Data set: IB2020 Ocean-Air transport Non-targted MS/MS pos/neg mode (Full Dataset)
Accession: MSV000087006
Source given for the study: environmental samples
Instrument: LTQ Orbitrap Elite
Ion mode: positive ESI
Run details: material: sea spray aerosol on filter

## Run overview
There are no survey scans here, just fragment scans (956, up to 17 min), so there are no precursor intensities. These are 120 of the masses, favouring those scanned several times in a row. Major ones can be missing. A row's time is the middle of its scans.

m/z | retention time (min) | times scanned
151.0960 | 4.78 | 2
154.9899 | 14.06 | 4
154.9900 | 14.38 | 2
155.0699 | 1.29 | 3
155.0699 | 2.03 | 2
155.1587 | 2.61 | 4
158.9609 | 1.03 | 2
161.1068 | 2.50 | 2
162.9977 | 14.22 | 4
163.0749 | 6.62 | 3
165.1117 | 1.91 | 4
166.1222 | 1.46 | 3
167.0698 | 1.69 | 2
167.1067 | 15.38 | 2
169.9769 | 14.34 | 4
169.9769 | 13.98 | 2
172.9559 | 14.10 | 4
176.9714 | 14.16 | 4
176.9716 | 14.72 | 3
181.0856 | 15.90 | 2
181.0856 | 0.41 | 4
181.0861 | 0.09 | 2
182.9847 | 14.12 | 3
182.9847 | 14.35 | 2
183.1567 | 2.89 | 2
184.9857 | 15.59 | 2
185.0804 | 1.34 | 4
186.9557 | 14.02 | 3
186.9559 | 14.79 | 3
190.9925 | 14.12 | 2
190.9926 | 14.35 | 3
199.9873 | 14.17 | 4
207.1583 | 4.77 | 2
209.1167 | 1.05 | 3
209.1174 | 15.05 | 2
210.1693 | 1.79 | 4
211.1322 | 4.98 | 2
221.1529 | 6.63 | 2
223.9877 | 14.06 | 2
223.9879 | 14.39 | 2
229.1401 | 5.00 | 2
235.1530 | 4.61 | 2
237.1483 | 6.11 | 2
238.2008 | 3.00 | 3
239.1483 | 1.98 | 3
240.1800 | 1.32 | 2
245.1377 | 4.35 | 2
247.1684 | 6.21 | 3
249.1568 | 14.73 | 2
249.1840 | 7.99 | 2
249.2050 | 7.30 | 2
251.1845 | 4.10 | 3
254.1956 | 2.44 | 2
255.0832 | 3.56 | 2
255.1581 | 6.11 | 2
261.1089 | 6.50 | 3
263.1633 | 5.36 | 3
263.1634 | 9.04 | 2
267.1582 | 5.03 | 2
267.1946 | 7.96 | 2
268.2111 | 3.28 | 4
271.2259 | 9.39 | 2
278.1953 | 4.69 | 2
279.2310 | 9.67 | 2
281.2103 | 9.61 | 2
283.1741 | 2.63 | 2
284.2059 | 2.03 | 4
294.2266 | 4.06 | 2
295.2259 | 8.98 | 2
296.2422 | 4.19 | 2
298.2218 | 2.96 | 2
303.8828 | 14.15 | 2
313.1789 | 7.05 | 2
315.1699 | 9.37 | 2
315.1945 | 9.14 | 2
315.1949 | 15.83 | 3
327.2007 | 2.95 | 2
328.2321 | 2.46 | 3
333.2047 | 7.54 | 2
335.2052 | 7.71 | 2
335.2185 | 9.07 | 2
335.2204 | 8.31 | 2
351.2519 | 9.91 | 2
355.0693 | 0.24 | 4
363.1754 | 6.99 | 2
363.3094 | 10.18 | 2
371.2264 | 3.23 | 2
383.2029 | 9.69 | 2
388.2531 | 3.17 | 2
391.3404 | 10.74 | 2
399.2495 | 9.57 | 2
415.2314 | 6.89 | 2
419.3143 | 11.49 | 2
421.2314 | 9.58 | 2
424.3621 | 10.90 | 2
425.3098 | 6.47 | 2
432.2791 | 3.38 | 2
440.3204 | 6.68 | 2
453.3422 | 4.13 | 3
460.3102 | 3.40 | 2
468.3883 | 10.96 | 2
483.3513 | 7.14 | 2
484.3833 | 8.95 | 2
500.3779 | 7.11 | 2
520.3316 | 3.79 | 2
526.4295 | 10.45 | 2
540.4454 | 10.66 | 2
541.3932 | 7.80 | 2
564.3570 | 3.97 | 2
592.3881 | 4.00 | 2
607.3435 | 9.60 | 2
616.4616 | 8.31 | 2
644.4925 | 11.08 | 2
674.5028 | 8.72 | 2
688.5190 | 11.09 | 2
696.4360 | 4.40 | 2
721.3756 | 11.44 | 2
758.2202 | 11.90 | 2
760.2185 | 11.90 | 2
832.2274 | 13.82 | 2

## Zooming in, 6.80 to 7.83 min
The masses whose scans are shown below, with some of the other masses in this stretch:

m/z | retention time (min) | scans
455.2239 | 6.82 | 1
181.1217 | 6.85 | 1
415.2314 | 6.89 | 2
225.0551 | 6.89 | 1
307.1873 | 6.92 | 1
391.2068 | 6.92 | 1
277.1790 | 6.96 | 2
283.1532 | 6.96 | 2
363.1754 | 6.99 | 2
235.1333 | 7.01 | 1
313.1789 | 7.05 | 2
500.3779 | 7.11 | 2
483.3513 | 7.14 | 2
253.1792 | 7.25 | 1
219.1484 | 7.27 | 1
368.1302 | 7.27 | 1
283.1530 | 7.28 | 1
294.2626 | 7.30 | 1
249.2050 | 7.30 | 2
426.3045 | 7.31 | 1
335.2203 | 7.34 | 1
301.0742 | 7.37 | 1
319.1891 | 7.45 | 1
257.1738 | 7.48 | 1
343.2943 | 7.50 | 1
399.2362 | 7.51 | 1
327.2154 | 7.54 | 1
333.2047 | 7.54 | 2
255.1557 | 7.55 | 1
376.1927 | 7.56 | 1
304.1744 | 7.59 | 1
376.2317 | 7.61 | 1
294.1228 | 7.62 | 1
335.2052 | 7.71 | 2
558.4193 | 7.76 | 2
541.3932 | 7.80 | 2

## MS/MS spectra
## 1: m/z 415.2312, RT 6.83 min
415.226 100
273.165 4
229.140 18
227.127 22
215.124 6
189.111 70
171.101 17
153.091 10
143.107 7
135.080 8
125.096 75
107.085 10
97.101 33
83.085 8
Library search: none. Ranked ion formulas (unconfirmed): C21H35O8+, score 0.76. If right, neutral C21H34O8, [M+H]+. Fragments with one fitting formula: 171.101 C9H15O3+, 153.091 C9H13O2+, 125.096 C8H13O+, 107.085 C8H11+, 97.101 C7H13+.

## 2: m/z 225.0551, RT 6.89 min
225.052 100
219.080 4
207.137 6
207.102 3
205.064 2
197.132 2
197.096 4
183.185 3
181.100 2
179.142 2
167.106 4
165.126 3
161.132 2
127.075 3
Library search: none. Formula: undetermined.

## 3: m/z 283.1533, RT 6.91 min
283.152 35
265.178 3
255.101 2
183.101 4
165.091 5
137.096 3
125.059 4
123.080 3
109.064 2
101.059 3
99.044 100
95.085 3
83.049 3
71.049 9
The ion is C15H23O5+.
Structure candidates for C15H22O5 [M+H]+, most likely first:
- artemisinin, CC1CCC2C(C)C(=O)OC3OC4(C)CCC1C32OO4: 0.08
- 2,5,8,11,14-Pentadecanepentone, CC(=O)CCC(=O)CCC(=O)CCC(=O)CCC(C)=O: 0.05
- something else: 0.87

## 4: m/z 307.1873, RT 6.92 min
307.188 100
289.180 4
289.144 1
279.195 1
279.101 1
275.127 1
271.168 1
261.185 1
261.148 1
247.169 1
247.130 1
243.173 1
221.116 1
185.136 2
Ion formula probably C16H28NaO4+. This scan alone may not settle the call.

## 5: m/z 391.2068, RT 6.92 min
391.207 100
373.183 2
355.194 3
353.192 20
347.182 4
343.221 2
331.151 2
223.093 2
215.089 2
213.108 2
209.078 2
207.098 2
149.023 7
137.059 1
C20H32NaO6+; most likely C20H32O6 as [M+Na]+. No structure assigned. This scan alone may not settle the call.
Structure candidates for C20H32O6 [M+Na]+, most likely first:
- Platenolide A, CCC1CC(C)C(=O)C=CC=CCC(C)OC(=O)CC(O)C(OC)C1O: 0.37
- something else: 0.63

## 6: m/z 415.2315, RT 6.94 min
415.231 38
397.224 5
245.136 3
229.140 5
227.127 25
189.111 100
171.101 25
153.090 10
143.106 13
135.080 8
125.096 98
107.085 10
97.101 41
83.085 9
The ion is C21H35O8+.

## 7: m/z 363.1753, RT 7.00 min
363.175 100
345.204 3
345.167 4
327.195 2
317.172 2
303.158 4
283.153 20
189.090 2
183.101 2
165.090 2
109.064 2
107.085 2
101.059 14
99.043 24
Ion formula probably C18H28NaO6+. This scan alone may not settle the call.

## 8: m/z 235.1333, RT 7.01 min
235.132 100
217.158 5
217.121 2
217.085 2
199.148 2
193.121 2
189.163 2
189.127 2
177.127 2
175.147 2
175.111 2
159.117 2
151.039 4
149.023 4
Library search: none. Formula: undetermined. Precursor loses CH2O2 to 189.127, C2H4O2 to 175.111.

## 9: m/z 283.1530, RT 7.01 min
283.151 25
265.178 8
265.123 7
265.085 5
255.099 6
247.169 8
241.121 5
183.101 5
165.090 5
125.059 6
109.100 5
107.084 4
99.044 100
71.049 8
The ion is C15H23O5+.
Structure candidates for C15H22O5 [M+H]+, most likely first:
- artemisinin, CC1CCC2C(C)C(=O)OC3OC4(C)CCC1C32OO4: 0.08
- 2,5,8,11,14-Pentadecanepentone, CC(=O)CCC(=O)CCC(=O)CCC(=O)CCC(C)=O: 0.05
- something else: 0.87

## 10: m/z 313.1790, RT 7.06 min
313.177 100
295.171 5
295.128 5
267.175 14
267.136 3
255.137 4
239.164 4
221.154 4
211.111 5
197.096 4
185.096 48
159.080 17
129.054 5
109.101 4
The ion is C20H25O3+.

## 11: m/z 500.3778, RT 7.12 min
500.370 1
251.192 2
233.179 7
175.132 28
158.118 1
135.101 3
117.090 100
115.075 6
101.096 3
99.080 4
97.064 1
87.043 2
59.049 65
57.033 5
Likely PPG (8), CC(O)COC(C)COC(C)COC(C)COC(C)COC(C)COC(C)COC(C)CO (C24H50O9, [M+NH4]+).
Structure candidates for C24H50O9 [M+NH4]+, most likely first:
- PPG (8), CC(O)COC(C)COC(C)COC(C)COC(C)COC(C)COC(C)COC(C)CO: 0.72
- CC(O)COC(C)COC(C)COC(C)COCC(C)OCC(C)OCC(C)OCC(C)O: 0.06
- something else: 0.22

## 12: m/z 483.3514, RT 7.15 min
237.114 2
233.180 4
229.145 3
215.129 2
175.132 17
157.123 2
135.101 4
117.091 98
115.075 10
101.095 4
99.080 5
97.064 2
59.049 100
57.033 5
Elutes with scan 11, and the two masses fit one molecule, C24H50O9, as [M+NH4]+ there and [M+H]+ here. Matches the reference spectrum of PPG (8). Formula C24H50O9, ion [M+H]+, structure CC(O)COC(C)COC(C)COC(C)COC(C)COC(C)COC(C)COC(C)CO.

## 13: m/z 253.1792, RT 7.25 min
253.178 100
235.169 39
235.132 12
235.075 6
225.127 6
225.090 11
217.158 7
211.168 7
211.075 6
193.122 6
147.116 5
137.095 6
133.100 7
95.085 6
C15H25O3+; most likely C15H24O3 as [M+H]+. No structure assigned.

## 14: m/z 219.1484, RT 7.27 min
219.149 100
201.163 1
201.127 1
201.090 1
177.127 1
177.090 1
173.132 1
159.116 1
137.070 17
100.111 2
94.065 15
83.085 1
Likely 1-cyclohexyl-3-phenylurea, O=C(Nc1ccccc1)NC1CCCCC1 (C13H18N2O, [M+H]+). Likely class: Benzene and substituted derivatives.
Structure candidates for C13H18N2O [M+H]+, most likely first:
- 1-cyclohexyl-3-phenylurea, O=C(Nc1ccccc1)NC1CCCCC1: 0.75
- something else: 0.25

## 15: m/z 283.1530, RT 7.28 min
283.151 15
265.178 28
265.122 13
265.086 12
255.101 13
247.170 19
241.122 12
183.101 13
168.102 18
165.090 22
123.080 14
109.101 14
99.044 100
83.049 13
The ion is C15H23O5+.
Structure candidates for C15H22O5 [M+H]+, most likely first:
- artemisinin, CC1CCC2C(C)C(=O)OC3OC4(C)CCC1C32OO4: 0.08
- 2,5,8,11,14-Pentadecanepentone, CC(=O)CCC(=O)CCC(=O)CCC(=O)CCC(C)=O: 0.05
- something else: 0.87

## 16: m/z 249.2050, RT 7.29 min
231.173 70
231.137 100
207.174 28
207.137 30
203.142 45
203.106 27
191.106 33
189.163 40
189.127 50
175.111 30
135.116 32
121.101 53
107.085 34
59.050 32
Ion formula probably C13H29O4+. This spectrum alone may not be enough to confirm it.

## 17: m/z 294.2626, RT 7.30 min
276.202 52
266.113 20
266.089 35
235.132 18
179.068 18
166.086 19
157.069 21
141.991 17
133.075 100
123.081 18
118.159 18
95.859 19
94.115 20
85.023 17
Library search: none. Formula: undetermined.

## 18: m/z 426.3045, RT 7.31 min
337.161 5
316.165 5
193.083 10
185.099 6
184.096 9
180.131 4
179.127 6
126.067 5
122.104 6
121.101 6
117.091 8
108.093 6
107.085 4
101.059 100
C20H44NO8+; most likely C20H40O8 as [M+NH4]+. No structure assigned. This scan alone may not settle the call.
Structure candidates for C20H40O8 [M+NH4]+, most likely first:
- CC(=O)OCC(C)OCC(C)OCC(C)OCC(C)OCC(C)OCC(C)O (in silico): 0.10
- CC(=O)OC(C)COC(C)COC(C)COC(C)COC(C)COC(C)CO (in silico): 0.03
- something else: 0.87

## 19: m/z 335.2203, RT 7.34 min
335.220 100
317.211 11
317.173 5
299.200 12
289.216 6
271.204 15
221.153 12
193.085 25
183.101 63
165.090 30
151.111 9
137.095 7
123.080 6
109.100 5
The ion is C20H31O4+.

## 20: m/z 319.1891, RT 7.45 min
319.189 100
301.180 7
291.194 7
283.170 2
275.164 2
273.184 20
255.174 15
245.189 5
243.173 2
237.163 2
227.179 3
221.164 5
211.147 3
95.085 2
The ion is C19H27O4+.

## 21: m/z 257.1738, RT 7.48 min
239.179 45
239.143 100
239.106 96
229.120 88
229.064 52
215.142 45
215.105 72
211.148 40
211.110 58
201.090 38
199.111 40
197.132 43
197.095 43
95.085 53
Ion formula probably C14H25O4+. This spectrum alone may not be enough to confirm it.

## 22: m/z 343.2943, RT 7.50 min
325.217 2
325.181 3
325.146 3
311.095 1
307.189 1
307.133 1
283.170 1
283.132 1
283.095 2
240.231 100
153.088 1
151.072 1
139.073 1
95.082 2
The ion is C19H39N2O3+.

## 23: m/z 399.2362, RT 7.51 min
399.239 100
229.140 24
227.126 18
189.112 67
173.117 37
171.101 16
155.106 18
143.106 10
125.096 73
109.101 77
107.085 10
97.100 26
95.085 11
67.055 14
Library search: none. Ranked ion formulas (unconfirmed): C21H35O7+, score 0.77. Fragments with one fitting formula: 173.117 C9H17O3+, 155.106 C9H15O2+, 125.096 C8H13O+, 109.101 C8H13+, 97.100 C7H13+.

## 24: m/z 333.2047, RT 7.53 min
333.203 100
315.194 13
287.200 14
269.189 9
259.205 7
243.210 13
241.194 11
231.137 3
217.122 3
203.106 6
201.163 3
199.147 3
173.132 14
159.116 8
C20H29O4+; most likely C20H28O4 as [M+H]+. No structure assigned.

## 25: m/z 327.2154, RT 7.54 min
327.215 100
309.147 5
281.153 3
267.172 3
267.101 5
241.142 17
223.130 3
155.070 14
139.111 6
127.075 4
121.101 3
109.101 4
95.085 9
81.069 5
Ion formula probably C18H31O5+.

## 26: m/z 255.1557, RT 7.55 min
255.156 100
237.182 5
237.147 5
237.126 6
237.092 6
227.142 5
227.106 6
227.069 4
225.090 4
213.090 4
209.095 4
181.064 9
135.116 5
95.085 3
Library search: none. Formula: undetermined.

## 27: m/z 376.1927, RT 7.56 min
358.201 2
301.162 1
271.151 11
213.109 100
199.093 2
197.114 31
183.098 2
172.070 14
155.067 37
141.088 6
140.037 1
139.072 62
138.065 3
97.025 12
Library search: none. Ranked ion formulas (unconfirmed): C15H31NNaO8+, score 0.20.

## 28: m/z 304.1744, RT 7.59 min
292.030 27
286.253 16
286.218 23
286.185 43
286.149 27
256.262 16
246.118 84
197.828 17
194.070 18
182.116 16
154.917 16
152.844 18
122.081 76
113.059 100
Ion formula probably C14H26NO6+. This scan alone may not settle the call.

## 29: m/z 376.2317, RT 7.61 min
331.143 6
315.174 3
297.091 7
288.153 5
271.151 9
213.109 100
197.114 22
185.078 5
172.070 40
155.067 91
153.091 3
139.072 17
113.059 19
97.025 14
Ion formula probably C18H34NO7+. This ion alone may not settle the call. Some main peaks are unassigned, so the spectrum may be mixed.

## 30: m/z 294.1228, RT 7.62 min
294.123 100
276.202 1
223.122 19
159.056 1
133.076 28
C17H16N3O2+; most likely C17H15N3O2 as [M+H]+. No structure assigned.

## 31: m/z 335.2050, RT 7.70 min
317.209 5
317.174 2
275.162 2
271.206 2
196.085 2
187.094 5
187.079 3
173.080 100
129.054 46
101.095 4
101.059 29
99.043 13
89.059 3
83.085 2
C16H31O7+; most likely C16H30O7 as [M+H]+. No structure assigned.
Structure candidates for C16H30O7 [M+H]+, most likely first:
- CCCCOCCOCCOCCOC(=O)CCCC(=O)OC (in silico): 0.15
- something else: 0.85

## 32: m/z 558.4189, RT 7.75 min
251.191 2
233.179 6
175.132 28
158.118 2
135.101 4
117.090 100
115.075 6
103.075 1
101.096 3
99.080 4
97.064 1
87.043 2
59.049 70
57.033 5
PPG (9), CC(O)COC(C)COC(C)COC(C)COC(C)COC(C)COC(C)COC(C)COC(C)CO; C27H56O10, [M+NH4]+. No standard was run. Likely class: Organooxygen compounds.
Structure candidates for C27H56O10 [M+NH4]+, most likely first:
- PPG (9), CC(O)COC(C)COC(C)COC(C)COC(C)COC(C)COC(C)COC(C)COC(C)CO: 0.95
- something else: 0.05

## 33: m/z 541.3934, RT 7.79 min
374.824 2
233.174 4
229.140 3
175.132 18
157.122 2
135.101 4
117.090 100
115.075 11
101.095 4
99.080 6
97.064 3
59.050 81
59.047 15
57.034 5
Appears at about the same time as scan 32, and the two masses fit one molecule, C27H56O10, as [M+NH4]+ there and [M+H]+ here. Likely PPG (9), CC(O)COC(C)COC(C)COC(C)COC(C)COC(C)COC(C)COC(C)COC(C)CO (C27H56O10, [M+H]+). Likely class: Organooxygen compounds.
Structure candidates for C27H56O10 [M+H]+, most likely first:
- PPG (9), CC(O)COC(C)COC(C)COC(C)COC(C)COC(C)COC(C)COC(C)COC(C)CO: 0.78
- something else: 0.22

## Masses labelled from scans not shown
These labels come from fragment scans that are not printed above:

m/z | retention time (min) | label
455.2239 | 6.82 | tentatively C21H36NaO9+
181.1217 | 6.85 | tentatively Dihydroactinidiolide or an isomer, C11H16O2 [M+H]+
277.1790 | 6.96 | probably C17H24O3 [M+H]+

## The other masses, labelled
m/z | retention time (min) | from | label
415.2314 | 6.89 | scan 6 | C21H35O8+
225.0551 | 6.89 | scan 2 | unknown
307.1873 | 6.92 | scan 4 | tentatively C16H28NaO4+
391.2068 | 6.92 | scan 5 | probably C20H32O6 [M+Na]+
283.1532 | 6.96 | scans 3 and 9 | C15H23O5+
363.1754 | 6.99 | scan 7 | tentatively C18H28NaO6+
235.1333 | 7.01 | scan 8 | unknown
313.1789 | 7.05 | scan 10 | C20H25O3+
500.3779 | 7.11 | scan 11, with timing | probably [M+NH4]+ of the molecule that gives 483.3513 (putatively PPG (8)), usually a lab contaminant
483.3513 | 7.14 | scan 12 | putatively PPG (8), C24H50O9 [M+H]+, usually a lab contaminant
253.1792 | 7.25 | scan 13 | probably C15H24O3 [M+H]+
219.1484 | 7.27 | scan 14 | likely 1-cyclohexyl-3-phenylurea, C13H18N2O [M+H]+
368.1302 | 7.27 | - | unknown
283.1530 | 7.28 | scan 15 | C15H23O5+
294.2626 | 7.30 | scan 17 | unknown
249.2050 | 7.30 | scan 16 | tentatively C13H29O4+
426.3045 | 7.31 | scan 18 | probably C20H40O8 [M+NH4]+
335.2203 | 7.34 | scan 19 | C20H31O4+
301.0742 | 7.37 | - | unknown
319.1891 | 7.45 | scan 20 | C19H27O4+
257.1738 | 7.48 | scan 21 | tentatively C14H25O4+
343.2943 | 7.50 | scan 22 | C19H39N2O3+
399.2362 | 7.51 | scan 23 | unknown
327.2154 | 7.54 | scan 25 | tentatively C18H31O5+
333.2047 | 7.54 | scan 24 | probably C20H28O4 [M+H]+
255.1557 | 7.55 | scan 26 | unknown
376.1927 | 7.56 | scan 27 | unknown
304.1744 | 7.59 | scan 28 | tentatively C14H26NO6+
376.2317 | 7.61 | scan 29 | tentatively C18H34NO7+ (the spectrum may be mixed)
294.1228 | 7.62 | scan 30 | probably C17H15N3O2 [M+H]+
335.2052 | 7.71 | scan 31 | probably C16H30O7 [M+H]+
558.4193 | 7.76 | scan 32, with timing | probably [M+NH4]+ of the molecule that gives 541.3932 (likely PPG (9)), usually a lab contaminant
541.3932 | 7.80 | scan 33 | likely PPG (9), C27H56O10 [M+H]+, usually a lab contaminant

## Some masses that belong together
- At 7.14 min, 2 masses probably come from one molecule, putatively PPG (8) (C24H50O9), usually a lab contaminant: 483.3513 [M+H]+ and 500.3779 [M+NH4]+.
- At 7.80 min, 2 masses probably come from one molecule, likely PPG (9) (C27H56O10), usually a lab contaminant: 541.3932 [M+H]+ and 558.4193 [M+NH4]+.